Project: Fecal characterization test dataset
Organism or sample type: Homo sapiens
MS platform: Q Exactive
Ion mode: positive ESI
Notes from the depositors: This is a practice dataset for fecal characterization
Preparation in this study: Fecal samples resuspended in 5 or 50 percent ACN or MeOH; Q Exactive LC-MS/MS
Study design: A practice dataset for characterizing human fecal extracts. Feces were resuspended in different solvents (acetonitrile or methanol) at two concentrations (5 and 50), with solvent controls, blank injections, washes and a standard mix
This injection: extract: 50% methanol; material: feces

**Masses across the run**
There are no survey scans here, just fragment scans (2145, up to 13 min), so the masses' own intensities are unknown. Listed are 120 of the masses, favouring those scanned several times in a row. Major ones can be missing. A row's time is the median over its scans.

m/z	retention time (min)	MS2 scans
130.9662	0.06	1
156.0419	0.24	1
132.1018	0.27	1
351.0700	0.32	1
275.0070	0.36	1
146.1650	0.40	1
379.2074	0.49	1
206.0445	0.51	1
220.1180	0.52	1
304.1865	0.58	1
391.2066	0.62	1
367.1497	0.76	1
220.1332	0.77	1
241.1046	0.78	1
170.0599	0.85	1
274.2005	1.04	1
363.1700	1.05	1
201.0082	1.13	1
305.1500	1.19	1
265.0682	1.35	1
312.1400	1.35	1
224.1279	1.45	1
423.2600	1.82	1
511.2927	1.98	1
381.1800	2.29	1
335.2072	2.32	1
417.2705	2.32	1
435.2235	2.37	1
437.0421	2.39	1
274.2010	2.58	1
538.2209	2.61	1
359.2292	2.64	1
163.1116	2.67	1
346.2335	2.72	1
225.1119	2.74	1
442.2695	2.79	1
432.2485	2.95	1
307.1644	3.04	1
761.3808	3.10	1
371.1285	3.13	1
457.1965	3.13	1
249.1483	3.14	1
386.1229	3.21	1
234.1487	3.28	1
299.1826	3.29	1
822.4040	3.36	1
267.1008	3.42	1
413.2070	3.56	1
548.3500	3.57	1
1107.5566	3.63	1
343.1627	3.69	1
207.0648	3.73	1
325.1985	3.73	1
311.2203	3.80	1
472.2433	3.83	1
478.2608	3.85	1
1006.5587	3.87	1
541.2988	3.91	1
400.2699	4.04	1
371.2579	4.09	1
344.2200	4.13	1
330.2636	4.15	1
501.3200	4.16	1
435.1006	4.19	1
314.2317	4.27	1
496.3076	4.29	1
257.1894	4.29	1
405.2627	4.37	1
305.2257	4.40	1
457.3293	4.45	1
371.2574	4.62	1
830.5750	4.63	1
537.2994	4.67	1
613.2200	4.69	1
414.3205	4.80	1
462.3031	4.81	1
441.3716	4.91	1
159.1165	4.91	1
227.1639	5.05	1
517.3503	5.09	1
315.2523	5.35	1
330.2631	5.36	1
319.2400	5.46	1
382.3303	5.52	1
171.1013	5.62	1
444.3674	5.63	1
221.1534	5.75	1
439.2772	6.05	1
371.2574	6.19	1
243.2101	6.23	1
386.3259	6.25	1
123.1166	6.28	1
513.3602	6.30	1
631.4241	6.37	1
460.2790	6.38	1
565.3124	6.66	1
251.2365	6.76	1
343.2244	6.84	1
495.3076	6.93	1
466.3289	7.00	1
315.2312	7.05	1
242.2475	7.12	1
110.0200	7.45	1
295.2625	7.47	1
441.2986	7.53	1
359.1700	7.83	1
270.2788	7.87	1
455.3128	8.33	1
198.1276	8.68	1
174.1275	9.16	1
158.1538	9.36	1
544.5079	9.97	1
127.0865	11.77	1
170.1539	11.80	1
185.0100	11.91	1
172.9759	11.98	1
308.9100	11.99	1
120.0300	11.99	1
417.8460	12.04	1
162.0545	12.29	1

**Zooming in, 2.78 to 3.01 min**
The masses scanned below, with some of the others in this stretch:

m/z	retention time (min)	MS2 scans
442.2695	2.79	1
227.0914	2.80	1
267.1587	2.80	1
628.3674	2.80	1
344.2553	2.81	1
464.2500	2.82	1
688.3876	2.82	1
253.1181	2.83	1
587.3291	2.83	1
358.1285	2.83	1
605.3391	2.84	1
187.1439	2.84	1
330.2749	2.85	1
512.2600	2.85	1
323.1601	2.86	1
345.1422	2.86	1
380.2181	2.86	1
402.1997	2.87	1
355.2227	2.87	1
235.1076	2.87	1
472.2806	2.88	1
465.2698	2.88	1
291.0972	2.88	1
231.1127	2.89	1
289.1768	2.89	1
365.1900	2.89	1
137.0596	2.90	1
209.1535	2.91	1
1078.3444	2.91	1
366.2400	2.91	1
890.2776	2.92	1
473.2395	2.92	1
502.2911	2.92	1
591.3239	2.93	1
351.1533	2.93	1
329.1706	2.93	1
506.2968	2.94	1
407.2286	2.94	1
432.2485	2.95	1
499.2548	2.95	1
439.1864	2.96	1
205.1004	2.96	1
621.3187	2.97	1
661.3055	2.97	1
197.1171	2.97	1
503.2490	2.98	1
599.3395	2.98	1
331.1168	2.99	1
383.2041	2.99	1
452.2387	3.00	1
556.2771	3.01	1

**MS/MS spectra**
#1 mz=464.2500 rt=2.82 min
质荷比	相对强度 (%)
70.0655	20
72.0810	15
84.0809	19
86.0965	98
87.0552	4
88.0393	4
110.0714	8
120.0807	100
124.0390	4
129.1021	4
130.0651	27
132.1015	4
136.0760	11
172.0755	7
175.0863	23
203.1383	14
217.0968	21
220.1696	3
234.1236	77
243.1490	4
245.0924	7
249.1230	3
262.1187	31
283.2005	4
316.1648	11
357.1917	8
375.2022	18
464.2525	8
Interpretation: Ion C22H34N5O6+, likely [M+H]+ of C22H33N5O6; structure open. Estimated probability 0.96.
Fragment ions: m/z 464.2525 C22H34N5O6+ precursor; m/z 375.2022 C19H27N4O4+ (loss of C3H7NO2); m/z 357.1917 C19H25N4O3+; m/z 316.1648 C17H22N3O3+; m/z 262.1187 C13H16N3O3+; m/z 245.0924 C13H13N2O3+; m/z 234.1236 C12H16N3O2+; m/z 217.0968 C12H13N2O2+; m/z 203.1383 C9H19N2O3+; m/z 175.0863 C10H11N2O+; m/z 172.0755 C11H10NO+; m/z 136.0760 C8H10NO+; m/z 132.1015 C6H14NO2+; m/z 130.0651 C9H8N+; m/z 124.0390 C6H6NO2+; m/z 120.0807 C8H10N+; m/z 110.0714 C5H8N3+; m/z 86.0965 C5H12N+; m/z 84.0809 C5H10N+; m/z 72.0810 C4H10N+; m/z 70.0655 C4H8N+
Possible structures for C22H33N5O6 [M+H]+ (probability): 12% CC(C)CC(NC(=O)C(Cc1ccccc1)NC(=O)C(N)CC(N)=O)C(=O)NC(C)C(=O)O (in silico); 6% CCC(C)C(NC(=O)C(Cc1ccccc1)NC(=O)C(N)CC(N)=O)C(=O)NC(C)C(=O)O (in silico); 82% none of these

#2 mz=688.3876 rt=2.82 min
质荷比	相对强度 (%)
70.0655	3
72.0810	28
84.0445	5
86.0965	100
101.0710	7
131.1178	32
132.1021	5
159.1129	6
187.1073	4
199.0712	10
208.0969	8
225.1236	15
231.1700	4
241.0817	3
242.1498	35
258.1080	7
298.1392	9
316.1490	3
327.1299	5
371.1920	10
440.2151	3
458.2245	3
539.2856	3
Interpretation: Ion C30H54N7O11+, likely [M+H]+ of C30H53N7O11; structure open. Estimated probability 0.76.
Fragment ions: m/z 327.1299 C13H19N4O6+; m/z 298.1392 C13H20N3O5+; m/z 258.1080 C10H16N3O5+; m/z 242.1498 C11H20N3O3+; m/z 225.1236 C11H17N2O3+; m/z 208.0969 C11H14NO3+; m/z 199.0712 C8H11N2O4+; m/z 187.1073 C8H15N2O3+; m/z 159.1129 C7H15N2O2+; m/z 132.1021 C6H14NO2+; m/z 131.1178 C6H15N2O+; m/z 101.0710 C4H9N2O+; m/z 86.0965 C5H12N+; m/z 84.0445 C4H6NO+; m/z 72.0810 C4H10N+

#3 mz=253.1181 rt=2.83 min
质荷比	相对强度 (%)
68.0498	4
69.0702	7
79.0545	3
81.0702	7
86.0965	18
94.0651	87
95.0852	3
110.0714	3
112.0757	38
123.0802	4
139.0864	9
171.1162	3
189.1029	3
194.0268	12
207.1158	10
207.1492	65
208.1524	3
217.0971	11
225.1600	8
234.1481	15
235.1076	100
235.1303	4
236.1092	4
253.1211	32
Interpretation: Ion C12H17N2O4+, likely [M+H]+ of C12H16N2O4; structure open. Estimated probability 0.71.
Fragment ions: m/z 253.1211 C12H17N2O4+ precursor; m/z 235.1076 C12H15N2O3+ (loss of H2O); m/z 217.0971 C12H13N2O2+ (loss of 2 H2O); m/z 139.0864 C7H11N2O+; m/z 112.0757 C6H10NO+; m/z 94.0651 C6H8N+; m/z 86.0965 C5H12N+; m/z 81.0702 C6H9+; m/z 69.0702 C5H9+
Possible structures for C12H16N2O4 [M+H]+ (probability): 44% 3-ethyl-2,5-pyrazinedipropanoic acid, CCc1nc(CCC(=O)O)cnc1CCC(=O)O; 7% Cc1nc(CCC(=O)O)c(C)nc1CCC(=O)O; 4% O=C(O)CCCc1cnc(CCCC(=O)O)cn1 (in silico); 45% none of these

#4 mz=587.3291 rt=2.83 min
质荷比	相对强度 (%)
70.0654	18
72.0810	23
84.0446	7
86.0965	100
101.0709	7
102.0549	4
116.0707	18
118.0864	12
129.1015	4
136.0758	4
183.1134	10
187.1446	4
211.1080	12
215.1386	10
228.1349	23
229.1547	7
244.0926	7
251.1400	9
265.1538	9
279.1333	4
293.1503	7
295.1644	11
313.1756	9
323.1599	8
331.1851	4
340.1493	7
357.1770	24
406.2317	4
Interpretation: Tentative composition C27H47N4O10+. This ion alone may not settle the call. Estimated probability 0.70.
Fragment ions: m/z 357.1770 C15H25N4O6+; m/z 340.1493 C15H22N3O6+; m/z 323.1599 C16H23N2O5+; m/z 313.1756 C15H25N2O5+; m/z 295.1644 C15H23N2O4+; m/z 293.1503 C15H21N2O4+; m/z 279.1333 C14H19N2O4+; m/z 265.1538 C14H21N2O3+; m/z 244.0926 C9H14N3O5+; m/z 229.1547 C11H21N2O3+; m/z 228.1349 C10H18N3O3+; m/z 215.1386 C10H19N2O3+; m/z 211.1080 C10H15N2O3+; m/z 183.1134 C9H15N2O2+; m/z 118.0864 C5H12NO2+; m/z 116.0707 C5H10NO2+; m/z 101.0709 C4H9N2O+; m/z 86.0965 C5H12N+; m/z 84.0446 C4H6NO+; m/z 72.0810 C4H10N+; m/z 70.0654 C4H8N+

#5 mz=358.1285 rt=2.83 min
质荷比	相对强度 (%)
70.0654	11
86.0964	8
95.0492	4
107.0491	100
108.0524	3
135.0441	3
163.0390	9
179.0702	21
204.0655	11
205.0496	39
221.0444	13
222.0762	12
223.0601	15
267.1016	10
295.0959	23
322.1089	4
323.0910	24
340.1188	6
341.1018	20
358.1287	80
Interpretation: Ion C19H20NO6+, likely [M+H]+ of C19H19NO6; structure open. Estimated probability 0.86.
Fragment ions: m/z 358.1287 C19H20NO6+ precursor; m/z 341.1018 C19H17O6+ (loss of NH3); m/z 340.1188 C19H18NO5+ (loss of H2O); m/z 323.0910 C19H15O5+ (loss of H2O + NH3); m/z 295.0959 C18H15O4+ (loss of CH5NO2); m/z 267.1016 C17H15O3+ (loss of C2H5NO3); m/z 223.0601 C11H11O5+; m/z 222.0762 C11H12NO4+; m/z 221.0444 C11H9O5+; m/z 205.0496 C11H9O4+; m/z 204.0655 C11H10NO3+; m/z 179.0702 C10H11O3+; m/z 163.0390 C9H7O3+; m/z 107.0491 C7H7O+; m/z 86.0964 C5H12N+; m/z 70.0654 C4H8N+
Possible structures for C19H19NO6 [M+H]+ (probability): 19% O=C1c2c(cc(O)c(C3CCCN3)c2O)OC(c2ccc(O)cc2)C1O (in silico); 81% none of these

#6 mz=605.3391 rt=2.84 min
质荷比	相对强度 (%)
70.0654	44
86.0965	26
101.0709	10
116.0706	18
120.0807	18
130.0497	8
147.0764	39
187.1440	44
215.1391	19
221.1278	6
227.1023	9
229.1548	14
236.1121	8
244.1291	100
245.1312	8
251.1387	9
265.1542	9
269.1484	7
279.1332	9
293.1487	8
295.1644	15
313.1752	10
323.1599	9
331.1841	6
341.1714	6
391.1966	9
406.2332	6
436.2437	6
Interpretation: Ion C27H49N4O11+, likely [M+H]+ of C27H48N4O11; structure open. This scan alone may not settle the call. Estimated probability 0.85.
Fragment ions: m/z 391.1966 C18H31O9+; m/z 341.1714 C16H25N2O6+; m/z 323.1599 C16H23N2O5+; m/z 313.1752 C15H25N2O5+; m/z 295.1644 C15H23N2O4+; m/z 293.1487 C15H21N2O4+; m/z 279.1332 C14H19N2O4+; m/z 269.1484 C13H21N2O4+; m/z 265.1542 C14H21N2O3+; m/z 251.1387 C13H19N2O3+; m/z 244.1291 C10H18N3O4+; m/z 236.1121 C9H18NO6+; m/z 229.1548 C11H21N2O3+; m/z 227.1023 C10H15N2O4+; m/z 221.1278 C12H17N2O2+; m/z 215.1391 C10H19N2O3+; m/z 187.1440 C9H19N2O2+; m/z 147.0764 C5H11N2O3+; m/z 130.0497 C5H8NO3+; m/z 120.0807 C8H10N+; m/z 116.0706 C5H10NO2+; m/z 101.0709 C4H9N2O+; m/z 86.0965 C5H12N+; m/z 70.0654 C4H8N+

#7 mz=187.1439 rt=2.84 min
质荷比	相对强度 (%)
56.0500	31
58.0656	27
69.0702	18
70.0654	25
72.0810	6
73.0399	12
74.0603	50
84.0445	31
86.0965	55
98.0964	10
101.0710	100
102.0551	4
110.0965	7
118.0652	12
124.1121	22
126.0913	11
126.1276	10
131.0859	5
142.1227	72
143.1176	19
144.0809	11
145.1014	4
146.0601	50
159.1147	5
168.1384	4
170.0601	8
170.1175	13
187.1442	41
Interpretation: Ion formula C9H19N2O2+; adduct and structure open. Estimated probability 0.99.
Fragment ions: m/z 187.1442 C9H19N2O2+ precursor; m/z 170.1175 C9H16NO2+ (loss of NH3); m/z 143.1176 C7H15N2O+ (loss of C2H4O); m/z 142.1227 C8H16NO+ (loss of CH3NO); m/z 126.1276 C8H16N+ (loss of CH3NO2); m/z 126.0913 C7H12NO+ (loss of C2H7NO); m/z 124.1121 C8H14N+ (loss of CH5NO2); m/z 110.0965 C7H12N+ (loss of C2H7NO2); m/z 102.0551 C4H8NO2+ (loss of C5H11N); m/z 101.0710 C4H9N2O+ (loss of C5H10O); m/z 98.0964 C6H12N+ (loss of C3H7NO2); m/z 86.0965 C5H12N+; m/z 84.0445 C4H6NO+; m/z 74.0603 C3H8NO+; m/z 73.0399 C2H5N2O+; m/z 72.0810 C4H10N+; m/z 70.0654 C4H8N+; m/z 69.0702 C5H9+; m/z 58.0656 C3H8N+; m/z 56.0500 C3H6N+

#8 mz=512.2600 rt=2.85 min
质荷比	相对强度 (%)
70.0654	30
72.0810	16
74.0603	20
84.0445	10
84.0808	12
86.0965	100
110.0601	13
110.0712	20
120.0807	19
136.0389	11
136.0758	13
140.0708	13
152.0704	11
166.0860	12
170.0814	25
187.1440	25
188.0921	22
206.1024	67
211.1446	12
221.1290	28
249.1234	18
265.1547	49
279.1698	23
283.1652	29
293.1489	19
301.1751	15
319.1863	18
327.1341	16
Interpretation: Tentative formulas, best first: C24H38N3O9+, score 0.11. Small ions: 170.0814 C8H12NO3+, 152.0704 C8H10NO2+, 140.0708 C7H10NO2+, 136.0758 C8H10NO+, 120.0807 C8H10N+, 110.0712 C5H8N3+, 110.0601 C6H8NO+, 86.0965 C5H12N+, 84.0808 C5H10N+, 84.0445 C4H6NO+, 74.0603 C3H8NO+, 72.0810 C4H10N+, 70.0654 C4H8N+.

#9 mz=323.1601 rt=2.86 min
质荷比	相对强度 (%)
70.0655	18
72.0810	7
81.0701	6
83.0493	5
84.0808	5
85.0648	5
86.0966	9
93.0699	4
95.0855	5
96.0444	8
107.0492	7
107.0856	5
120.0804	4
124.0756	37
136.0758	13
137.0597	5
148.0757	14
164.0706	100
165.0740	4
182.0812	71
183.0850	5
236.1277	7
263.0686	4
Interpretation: Tentative composition C16H23N2O5+. This spectrum alone may not be enough to confirm it. Estimated probability 0.66.
Fragment ions: m/z 236.1277 C13H18NO3+ (loss of C3H5NO2); m/z 182.0812 C9H12NO3+; m/z 164.0706 C9H10NO2+; m/z 148.0757 C9H10NO+; m/z 137.0597 C8H9O2+; m/z 136.0758 C8H10NO+; m/z 124.0756 C7H10NO+; m/z 120.0804 C8H10N+; m/z 107.0856 C8H11+; m/z 107.0492 C7H7O+; m/z 96.0444 C5H6NO+; m/z 95.0855 C7H11+; m/z 93.0699 C7H9+; m/z 86.0966 C5H12N+; m/z 85.0648 C5H9O+; m/z 84.0808 C5H10N+; m/z 83.0493 C5H7O+; m/z 81.0701 C6H9+; m/z 72.0810 C4H10N+; m/z 70.0655 C4H8N+

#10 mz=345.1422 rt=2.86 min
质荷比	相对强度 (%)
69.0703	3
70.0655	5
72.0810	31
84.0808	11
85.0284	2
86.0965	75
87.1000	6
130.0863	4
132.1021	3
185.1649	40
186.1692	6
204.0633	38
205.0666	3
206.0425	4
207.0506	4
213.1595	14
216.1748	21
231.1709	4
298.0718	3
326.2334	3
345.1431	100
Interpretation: Tentative composition C18H21N2O5+. This spectrum alone may not be enough to confirm it. Estimated probability 0.63.
Fragment ions: m/z 345.1431 C18H21N2O5+ precursor; m/z 130.0863 C6H12NO2+; m/z 86.0965 C5H12N+; m/z 84.0808 C5H10N+; m/z 72.0810 C4H10N+; m/z 70.0655 C4H8N+; m/z 69.0703 C5H9+
Possible structures for C18H20N2O5 [M+H]+ (probability): 46% Tyr-Tyr, NC(Cc1ccc(O)cc1)C(=O)NC(Cc1ccc(O)cc1)C(=O)O; 54% none of these

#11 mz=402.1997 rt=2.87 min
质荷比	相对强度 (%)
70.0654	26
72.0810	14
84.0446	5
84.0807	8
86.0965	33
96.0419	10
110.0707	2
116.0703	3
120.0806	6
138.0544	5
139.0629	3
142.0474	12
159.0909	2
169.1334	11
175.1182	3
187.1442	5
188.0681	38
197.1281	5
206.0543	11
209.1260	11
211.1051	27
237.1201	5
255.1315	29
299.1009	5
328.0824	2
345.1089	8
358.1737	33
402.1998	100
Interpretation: Ion C19H29N3NaO5+, likely [M+Na]+ of C19H29N3O5; structure open. Estimated probability 0.98.
Fragment ions: m/z 402.1998 C19H29N3NaO5+ precursor; m/z 358.1737 C17H25N3NaO4+ (loss of C2H4O); m/z 299.1009 C14H16N2NaO4+; m/z 255.1315 C10H20N2NaO4+; m/z 237.1201 C10H18N2NaO3+; m/z 211.1051 C8H16N2NaO3+; m/z 209.1260 C9H18N2NaO2+; m/z 206.0543 C7H9N3NaO3+; m/z 197.1281 C10H17N2O2+; m/z 188.0681 C9H11NNaO2+; m/z 187.1442 C9H19N2O2+; m/z 169.1334 C9H17N2O+; m/z 159.0909 C10H11N2+; m/z 142.0474 C4H9NNaO3+; m/z 138.0544 C7H8NO2+; m/z 120.0806 C8H10N+; m/z 116.0703 C5H10NO2+; m/z 110.0707 C5H8N3+; m/z 96.0419 C3H7NNaO+; m/z 86.0965 C5H12N+; m/z 84.0807 C5H10N+; m/z 84.0446 C4H6NO+; m/z 72.0810 C4H10N+; m/z 70.0654 C4H8N+
Possible structures for C19H29N3O5 [M+Na]+ (probability): 11% Thr-Ile-Phe, CCC(C)C(NC(=O)C(N)C(C)O)C(=O)NC(Cc1ccccc1)C(=O)O; 89% none of these

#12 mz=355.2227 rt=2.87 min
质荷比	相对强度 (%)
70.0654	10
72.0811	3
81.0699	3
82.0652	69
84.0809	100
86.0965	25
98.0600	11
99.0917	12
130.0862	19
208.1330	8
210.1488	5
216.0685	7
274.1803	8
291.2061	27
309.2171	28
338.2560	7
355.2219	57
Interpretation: Ion C18H31N2O5+, likely [M+H]+ of C18H30N2O5; structure open. This scan alone may not settle the call. Estimated probability 0.71.
Fragment ions: m/z 355.2219 C18H31N2O5+ precursor; m/z 309.2171 C17H29N2O3+ (loss of CH2O2); m/z 291.2061 C17H27N2O2+ (loss of CH2O2 + H2O); m/z 274.1803 C17H24NO2+; m/z 210.1488 C12H20NO2+; m/z 208.1330 C12H18NO2+; m/z 130.0862 C6H12NO2+; m/z 99.0917 C5H11N2+; m/z 98.0600 C5H8NO+; m/z 86.0965 C5H12N+; m/z 84.0809 C5H10N+; m/z 82.0652 C5H8N+; m/z 70.0654 C4H8N+

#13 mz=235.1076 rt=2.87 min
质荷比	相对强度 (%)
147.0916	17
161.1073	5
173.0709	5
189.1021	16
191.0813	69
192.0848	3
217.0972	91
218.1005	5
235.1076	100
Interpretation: Elutes with scan 3, and the two masses fit one molecule, C12H16N2O4, as [M+H]+ there and [M+H-H2O]+ here. The ion is then C12H15N2O3+.
Fragment ions: m/z 235.1076 C12H15N2O3+ precursor; m/z 217.0972 C12H13N2O2+ (loss of H2O); m/z 191.0813 C10H11N2O2+ (loss of C2H4O); m/z 189.1021 C11H13N2O+ (loss of CH2O2); m/z 173.0709 C10H9N2O+ (loss of C2H6O2); m/z 161.1073 C10H13N2+ (loss of C2H2O3); m/z 147.0916 C9H11N2+ (loss of C3H4O3)

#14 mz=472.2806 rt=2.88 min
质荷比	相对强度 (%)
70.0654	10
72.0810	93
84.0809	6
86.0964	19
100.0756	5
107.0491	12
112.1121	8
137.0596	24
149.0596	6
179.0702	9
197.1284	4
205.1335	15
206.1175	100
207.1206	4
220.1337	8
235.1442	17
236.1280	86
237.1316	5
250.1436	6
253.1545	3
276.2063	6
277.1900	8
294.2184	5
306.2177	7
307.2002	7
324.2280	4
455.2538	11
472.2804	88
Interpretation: Ion C26H38N3O5+, likely [M+H]+ of C26H37N3O5; structure open. Estimated probability 0.94.
Fragment ions: m/z 472.2804 C26H38N3O5+ precursor; m/z 455.2538 C26H35N2O5+ (loss of NH3); m/z 324.2280 C17H30N3O3+; m/z 306.2177 C17H28N3O2+; m/z 294.2184 C16H28N3O2+; m/z 277.1900 C16H25N2O2+; m/z 276.2063 C16H26N3O+; m/z 250.1436 C14H20NO3+; m/z 236.1280 C13H18NO3+; m/z 235.1442 C13H19N2O2+; m/z 220.1337 C13H18NO2+; m/z 206.1175 C12H16NO2+; m/z 205.1335 C12H17N2O+; m/z 179.0702 C10H11O3+; m/z 149.0596 C9H9O2+; m/z 137.0596 C8H9O2+; m/z 112.1121 C7H14N+; m/z 107.0491 C7H7O+; m/z 100.0756 C5H10NO+; m/z 86.0964 C5H12N+; m/z 84.0809 C5H10N+; m/z 72.0810 C4H10N+; m/z 70.0654 C4H8N+
Possible structures for C26H37N3O5 [M+H]+ (probability): 12% COc1cc(CCC(=O)NCCCN(CCCCN)C(=O)CCc2ccc(O)cc2)ccc1O (in silico); 5% COc1cc(CCC(=O)N(CCCCN)CCCNC(=O)CCc2ccc(O)cc2)ccc1O (in silico); 83% none of these

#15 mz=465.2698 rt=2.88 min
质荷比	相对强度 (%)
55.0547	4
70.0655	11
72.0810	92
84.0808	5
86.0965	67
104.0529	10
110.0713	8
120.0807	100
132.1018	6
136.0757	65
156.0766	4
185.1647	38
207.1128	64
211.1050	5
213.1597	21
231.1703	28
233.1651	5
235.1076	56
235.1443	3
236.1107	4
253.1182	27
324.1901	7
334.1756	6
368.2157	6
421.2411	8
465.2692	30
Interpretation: Ion C23H37N4O6+, likely [M+H]+ of C23H36N4O6; structure open. Estimated probability 0.95.
Fragment ions: m/z 465.2692 C23H37N4O6+ precursor; m/z 334.1756 C17H24N3O4+; m/z 253.1182 C12H17N2O4+; m/z 235.1076 C12H15N2O3+; m/z 233.1651 C14H21N2O+; m/z 231.1703 C11H23N2O3+; m/z 213.1597 C11H21N2O2+; m/z 207.1128 C11H15N2O2+; m/z 185.1647 C10H21N2O+; m/z 136.0757 C8H10NO+; m/z 132.1018 C6H14NO2+; m/z 120.0807 C8H10N+; m/z 110.0713 C5H8N3+; m/z 86.0965 C5H12N+; m/z 84.0808 C5H10N+; m/z 72.0810 C4H10N+; m/z 70.0655 C4H8N+
Possible structures for C23H36N4O6 [M+H]+ (probability): 13% CC(C)CC(NC(=O)C(N)C(C)C)C(=O)NC(Cc1ccccc1)C(=O)NC(CO)C(=O)O (in silico); 5% CCC(C)C(NC(=O)C(N)C(C)C)C(=O)NC(Cc1ccccc1)C(=O)NC(CO)C(=O)O (in silico); 82% none of these

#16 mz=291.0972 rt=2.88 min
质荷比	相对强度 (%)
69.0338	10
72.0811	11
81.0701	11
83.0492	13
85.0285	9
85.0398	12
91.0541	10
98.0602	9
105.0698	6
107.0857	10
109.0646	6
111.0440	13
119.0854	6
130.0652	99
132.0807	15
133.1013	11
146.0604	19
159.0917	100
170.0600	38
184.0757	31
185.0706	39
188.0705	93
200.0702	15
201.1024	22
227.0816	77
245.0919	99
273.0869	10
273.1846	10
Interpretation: Formula C14H14N2O5 ([M+H]+), rings plus double bonds: 9. No structure assigned.
Fragment ions: m/z 273.0869 C14H13N2O4+ (loss of H2O); m/z 245.0919 C13H13N2O3+ (loss of CH2O2); m/z 227.0816 C13H11N2O2+ (loss of CH2O2 + H2O); m/z 201.1024 C12H13N2O+ (loss of C2H2O4); m/z 200.0702 C12H10NO2+ (loss of C2H5NO3); m/z 188.0705 C11H10NO2+; m/z 185.0706 C11H9N2O+; m/z 184.0757 C12H10NO+; m/z 170.0600 C11H8NO+; m/z 159.0917 C10H11N2+; m/z 146.0604 C9H8NO+; m/z 133.1013 C10H13+; m/z 132.0807 C9H10N+; m/z 130.0652 C9H8N+; m/z 119.0854 C9H11+; m/z 111.0440 C6H7O2+; m/z 109.0646 C7H9O+; m/z 107.0857 C8H11+; m/z 105.0698 C8H9+; m/z 98.0602 C5H8NO+; m/z 91.0541 C7H7+; m/z 85.0398 C3H5N2O+; m/z 85.0285 C4H5O2+; m/z 83.0492 C5H7O+; m/z 81.0701 C6H9+; m/z 72.0811 C4H10N+; m/z 69.0338 C4H5O+

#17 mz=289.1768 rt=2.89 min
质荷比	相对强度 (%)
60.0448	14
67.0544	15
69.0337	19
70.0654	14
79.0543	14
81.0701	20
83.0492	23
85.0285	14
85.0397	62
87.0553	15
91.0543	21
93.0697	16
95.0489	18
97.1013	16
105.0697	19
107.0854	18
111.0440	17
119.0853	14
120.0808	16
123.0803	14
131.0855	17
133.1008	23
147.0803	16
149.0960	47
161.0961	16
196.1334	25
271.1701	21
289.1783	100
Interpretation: Small ions: 149.0960 C10H13O+, 133.1008 C10H13+, 123.0803 C8H11O+, 119.0853 C9H11+, 111.0440 C6H7O2+, 107.0854 C8H11+, 105.0697 C8H9+, 97.1013 C7H13+, 95.0489 C6H7O+, 93.0697 C7H9+, 91.0543 C7H7+, 87.0553 C3H7N2O+, 85.0397 C3H5N2O+, 85.0285 C4H5O2+, 83.0492 C5H7O+, 81.0701 C6H9+, 79.0543 C6H7+, 70.0654 C4H8N+, 69.0337 C4H5O+, 67.0544 C5H7+, 60.0448 C2H6NO+.

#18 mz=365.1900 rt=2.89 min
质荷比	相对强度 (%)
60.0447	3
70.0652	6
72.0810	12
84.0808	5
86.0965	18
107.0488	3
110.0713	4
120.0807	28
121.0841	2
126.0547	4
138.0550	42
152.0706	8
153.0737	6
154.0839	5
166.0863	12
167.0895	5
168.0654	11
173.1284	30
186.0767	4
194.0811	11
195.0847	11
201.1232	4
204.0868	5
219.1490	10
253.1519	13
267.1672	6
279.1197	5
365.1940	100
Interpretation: Small ions: 173.1284 C8H17N2O2+, 168.0654 C8H10NO3+, 152.0706 C8H10NO2+, 138.0550 C7H8NO2+, 126.0547 C6H8NO2+, 120.0807 C8H10N+, 110.0713 C5H8N3+, 107.0488 C7H7O+, 86.0965 C5H12N+, 84.0808 C5H10N+, 72.0810 C4H10N+, 70.0652 C4H8N+, 60.0447 C2H6NO+.

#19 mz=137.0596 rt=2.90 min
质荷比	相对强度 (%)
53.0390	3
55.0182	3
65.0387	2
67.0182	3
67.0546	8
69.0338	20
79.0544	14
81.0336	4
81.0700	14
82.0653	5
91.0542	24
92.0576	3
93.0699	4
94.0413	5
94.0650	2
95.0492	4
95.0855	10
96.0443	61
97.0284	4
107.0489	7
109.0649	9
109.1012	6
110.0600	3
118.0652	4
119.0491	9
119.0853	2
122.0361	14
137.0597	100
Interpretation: Ion formula C8H9O2+; adduct and structure open. Estimated probability 1.00.
Fragment ions: m/z 137.0597 C8H9O2+ precursor; m/z 122.0361 C7H6O2+•; m/z 119.0491 C8H7O+ (loss of H2O); m/z 109.0649 C7H9O+ (loss of CO); m/z 107.0489 C7H7O+ (loss of CH2O); m/z 97.0284 C5H5O2+ (loss of C3H4); m/z 95.0492 C6H7O+ (loss of C2H2O); m/z 93.0699 C7H9+ (loss of CO2); m/z 91.0542 C7H7+ (loss of CH2O2); m/z 81.0700 C6H9+ (loss of C2O2); m/z 81.0336 C5H5O+ (loss of C3H4O); m/z 79.0544 C6H7+ (loss of C2H2O2); m/z 69.0338 C4H5O+ (loss of C4H4O); m/z 67.0546 C5H7+ (loss of C3H2O2); m/z 67.0182 C4H3O+ (loss of C4H6O); m/z 55.0182 C3H3O+ (loss of C5H6O); m/z 53.0390 C4H5+ (loss of C4H4O2)

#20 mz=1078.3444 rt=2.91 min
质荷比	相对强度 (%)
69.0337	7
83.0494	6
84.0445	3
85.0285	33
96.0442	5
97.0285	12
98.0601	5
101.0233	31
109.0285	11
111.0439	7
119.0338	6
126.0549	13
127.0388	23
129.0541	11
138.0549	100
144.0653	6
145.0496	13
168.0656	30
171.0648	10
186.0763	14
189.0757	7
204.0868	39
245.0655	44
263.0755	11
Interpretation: Small ions: 168.0656 C8H10NO3+, 145.0496 C6H9O4+, 144.0653 C6H10NO3+, 138.0549 C7H8NO2+, 127.0388 C6H7O3+, 126.0549 C6H8NO2+, 119.0338 C4H7O4+, 111.0439 C6H7O2+, 109.0285 C6H5O2+, 101.0233 C4H5O3+, 98.0601 C5H8NO+, 97.0285 C5H5O2+, 96.0442 C5H6NO+, 85.0285 C4H5O2+, 83.0494 C5H7O+, 69.0337 C4H5O+.

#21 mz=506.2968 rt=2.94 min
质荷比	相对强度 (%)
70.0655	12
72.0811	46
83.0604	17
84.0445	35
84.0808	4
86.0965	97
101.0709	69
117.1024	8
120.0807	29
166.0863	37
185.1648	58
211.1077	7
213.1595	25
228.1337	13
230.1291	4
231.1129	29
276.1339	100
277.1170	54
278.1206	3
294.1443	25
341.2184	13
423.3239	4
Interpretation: Ion C25H40N5O6+, likely [M+H]+ of C25H39N5O6; structure open. Estimated probability 0.99.
Fragment ions: m/z 341.2184 C16H29N4O4+; m/z 294.1443 C14H20N3O4+; m/z 277.1170 C12H15N5O3+•; m/z 276.1339 C14H18N3O3+; m/z 231.1129 C13H15N2O2+; m/z 228.1337 C10H18N3O3+; m/z 213.1595 C11H21N2O2+; m/z 211.1077 C10H15N2O3+; m/z 185.1648 C10H21N2O+; m/z 166.0863 C9H12NO2+; m/z 120.0807 C8H10N+; m/z 117.1024 C5H13N2O+; m/z 101.0709 C4H9N2O+; m/z 86.0965 C5H12N+; m/z 84.0808 C5H10N+; m/z 84.0445 C4H6NO+; m/z 83.0604 C4H7N2+; m/z 72.0811 C4H10N+; m/z 70.0655 C4H8N+
Possible structures for C25H39N5O6 [M+H]+ (probability): 20% CCC(C)C(N)C(=O)NC(C(=O)NC(CCC(N)=O)C(=O)NC(Cc1ccccc1)C(=O)O)C(C)C (in silico); 80% none of these

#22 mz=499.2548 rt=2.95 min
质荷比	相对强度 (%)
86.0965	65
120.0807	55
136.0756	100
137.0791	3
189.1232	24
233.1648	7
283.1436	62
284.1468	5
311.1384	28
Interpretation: Ion C26H35N4O6+, likely [M+H]+ of C26H34N4O6; structure open. Estimated probability 0.99.
Fragment ions: m/z 311.1384 C18H19N2O3+; m/z 283.1436 C17H19N2O2+; m/z 233.1648 C14H21N2O+; m/z 189.1232 C8H17N2O3+; m/z 136.0756 C8H10NO+; m/z 120.0807 C8H10N+; m/z 86.0965 C5H12N+
Possible structures for C26H34N4O6 [M+H]+ (probability): 15% CCC(C)C(NC(=O)C(Cc1ccccc1)NC(=O)C(N)Cc1ccc(O)cc1)C(=O)NCC(=O)O (in silico); 85% none of these

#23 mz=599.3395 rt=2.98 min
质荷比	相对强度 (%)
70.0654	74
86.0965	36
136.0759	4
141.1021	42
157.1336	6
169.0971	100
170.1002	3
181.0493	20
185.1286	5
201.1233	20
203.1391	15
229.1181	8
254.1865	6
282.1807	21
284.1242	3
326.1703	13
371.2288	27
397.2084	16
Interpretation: Ion C27H47N6O9+, likely [M+H]+ of C27H46N6O9; structure open. Estimated probability 0.98.
Fragment ions: m/z 397.2084 C18H29N4O6+; m/z 326.1703 C15H24N3O5+; m/z 282.1807 C14H24N3O3+; m/z 254.1865 C13H24N3O2+; m/z 229.1181 C10H17N2O4+; m/z 203.1391 C9H19N2O3+; m/z 201.1233 C9H17N2O3+; m/z 185.1286 C9H17N2O2+; m/z 181.0493 C9H9O4+; m/z 169.0971 C8H13N2O2+; m/z 157.1336 C8H17N2O+; m/z 141.1021 C7H13N2O+; m/z 136.0759 C8H10NO+; m/z 86.0965 C5H12N+; m/z 70.0654 C4H8N+

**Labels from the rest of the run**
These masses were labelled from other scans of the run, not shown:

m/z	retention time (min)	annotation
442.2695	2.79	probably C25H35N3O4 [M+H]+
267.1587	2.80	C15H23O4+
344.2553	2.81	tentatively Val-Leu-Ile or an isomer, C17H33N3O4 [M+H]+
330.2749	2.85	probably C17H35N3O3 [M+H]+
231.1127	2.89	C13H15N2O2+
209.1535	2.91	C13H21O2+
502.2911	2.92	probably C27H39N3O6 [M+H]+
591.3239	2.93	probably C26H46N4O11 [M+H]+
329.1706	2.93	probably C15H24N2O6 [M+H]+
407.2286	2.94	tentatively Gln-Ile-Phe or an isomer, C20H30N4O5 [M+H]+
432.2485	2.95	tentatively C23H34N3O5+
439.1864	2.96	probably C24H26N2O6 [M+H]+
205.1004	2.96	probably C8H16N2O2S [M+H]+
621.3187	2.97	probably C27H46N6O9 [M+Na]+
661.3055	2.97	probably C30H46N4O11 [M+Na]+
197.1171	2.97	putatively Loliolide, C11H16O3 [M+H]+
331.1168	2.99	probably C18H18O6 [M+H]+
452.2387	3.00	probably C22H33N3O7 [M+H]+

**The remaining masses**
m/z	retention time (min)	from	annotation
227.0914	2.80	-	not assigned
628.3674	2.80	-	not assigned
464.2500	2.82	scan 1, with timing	probably C22H33N5O6 [M+H]+, though it may just be [M+Na]+ of the molecule that gives 442.2695 (C25H35N3O4)
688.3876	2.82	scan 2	probably C30H53N7O11 [M+H]+
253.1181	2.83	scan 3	probably C12H16N2O4 [M+H]+
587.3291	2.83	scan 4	tentatively C27H47N4O10+
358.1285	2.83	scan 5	probably C19H19NO6 [M+H]+
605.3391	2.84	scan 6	probably C27H48N4O11 [M+H]+
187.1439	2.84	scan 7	C9H19N2O2+
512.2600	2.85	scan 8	not assigned
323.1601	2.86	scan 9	tentatively C16H23N2O5+
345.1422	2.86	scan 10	tentatively C18H21N2O5+
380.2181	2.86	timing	probably [M+H]+ of the molecule that gives 402.1997 (C19H29N3O5)
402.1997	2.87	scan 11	probably C19H29N3O5 [M+Na]+
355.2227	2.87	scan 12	probably C18H30N2O5 [M+H]+
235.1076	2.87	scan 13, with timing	probably [M+H-H2O]+ of the molecule that gives 253.1181 (C12H16N2O4)
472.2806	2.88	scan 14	probably C26H37N3O5 [M+H]+
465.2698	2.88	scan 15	probably C23H36N4O6 [M+H]+
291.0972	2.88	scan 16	probably C14H14N2O5 [M+H]+
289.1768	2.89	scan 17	not assigned
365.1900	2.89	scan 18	not assigned
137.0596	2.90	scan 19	C8H9O2+
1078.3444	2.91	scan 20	not assigned
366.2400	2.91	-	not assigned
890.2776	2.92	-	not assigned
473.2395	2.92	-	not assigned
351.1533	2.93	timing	probably [M+Na]+ of the molecule that gives 329.1706 (C15H24N2O6)
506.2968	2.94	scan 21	probably C25H39N5O6 [M+H]+
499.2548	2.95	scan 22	probably C26H34N4O6 [M+H]+
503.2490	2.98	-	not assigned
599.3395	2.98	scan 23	probably C27H46N6O9 [M+H]+
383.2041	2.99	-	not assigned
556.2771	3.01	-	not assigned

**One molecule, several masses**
- At 2.83 min, 2 masses probably come from one molecule, C12H16N2O4: 253.1181 [M+H]+ and 235.1076 [M+H-H2O]+.
- At 2.87 min, 2 masses probably come from one molecule, C19H29N3O5: 402.1997 [M+Na]+ and 380.2181 [M+H]+.
- At 2.93 min, 2 masses probably come from one molecule, C15H24N2O6: 329.1706 [M+H]+ and 351.1533 [M+Na]+.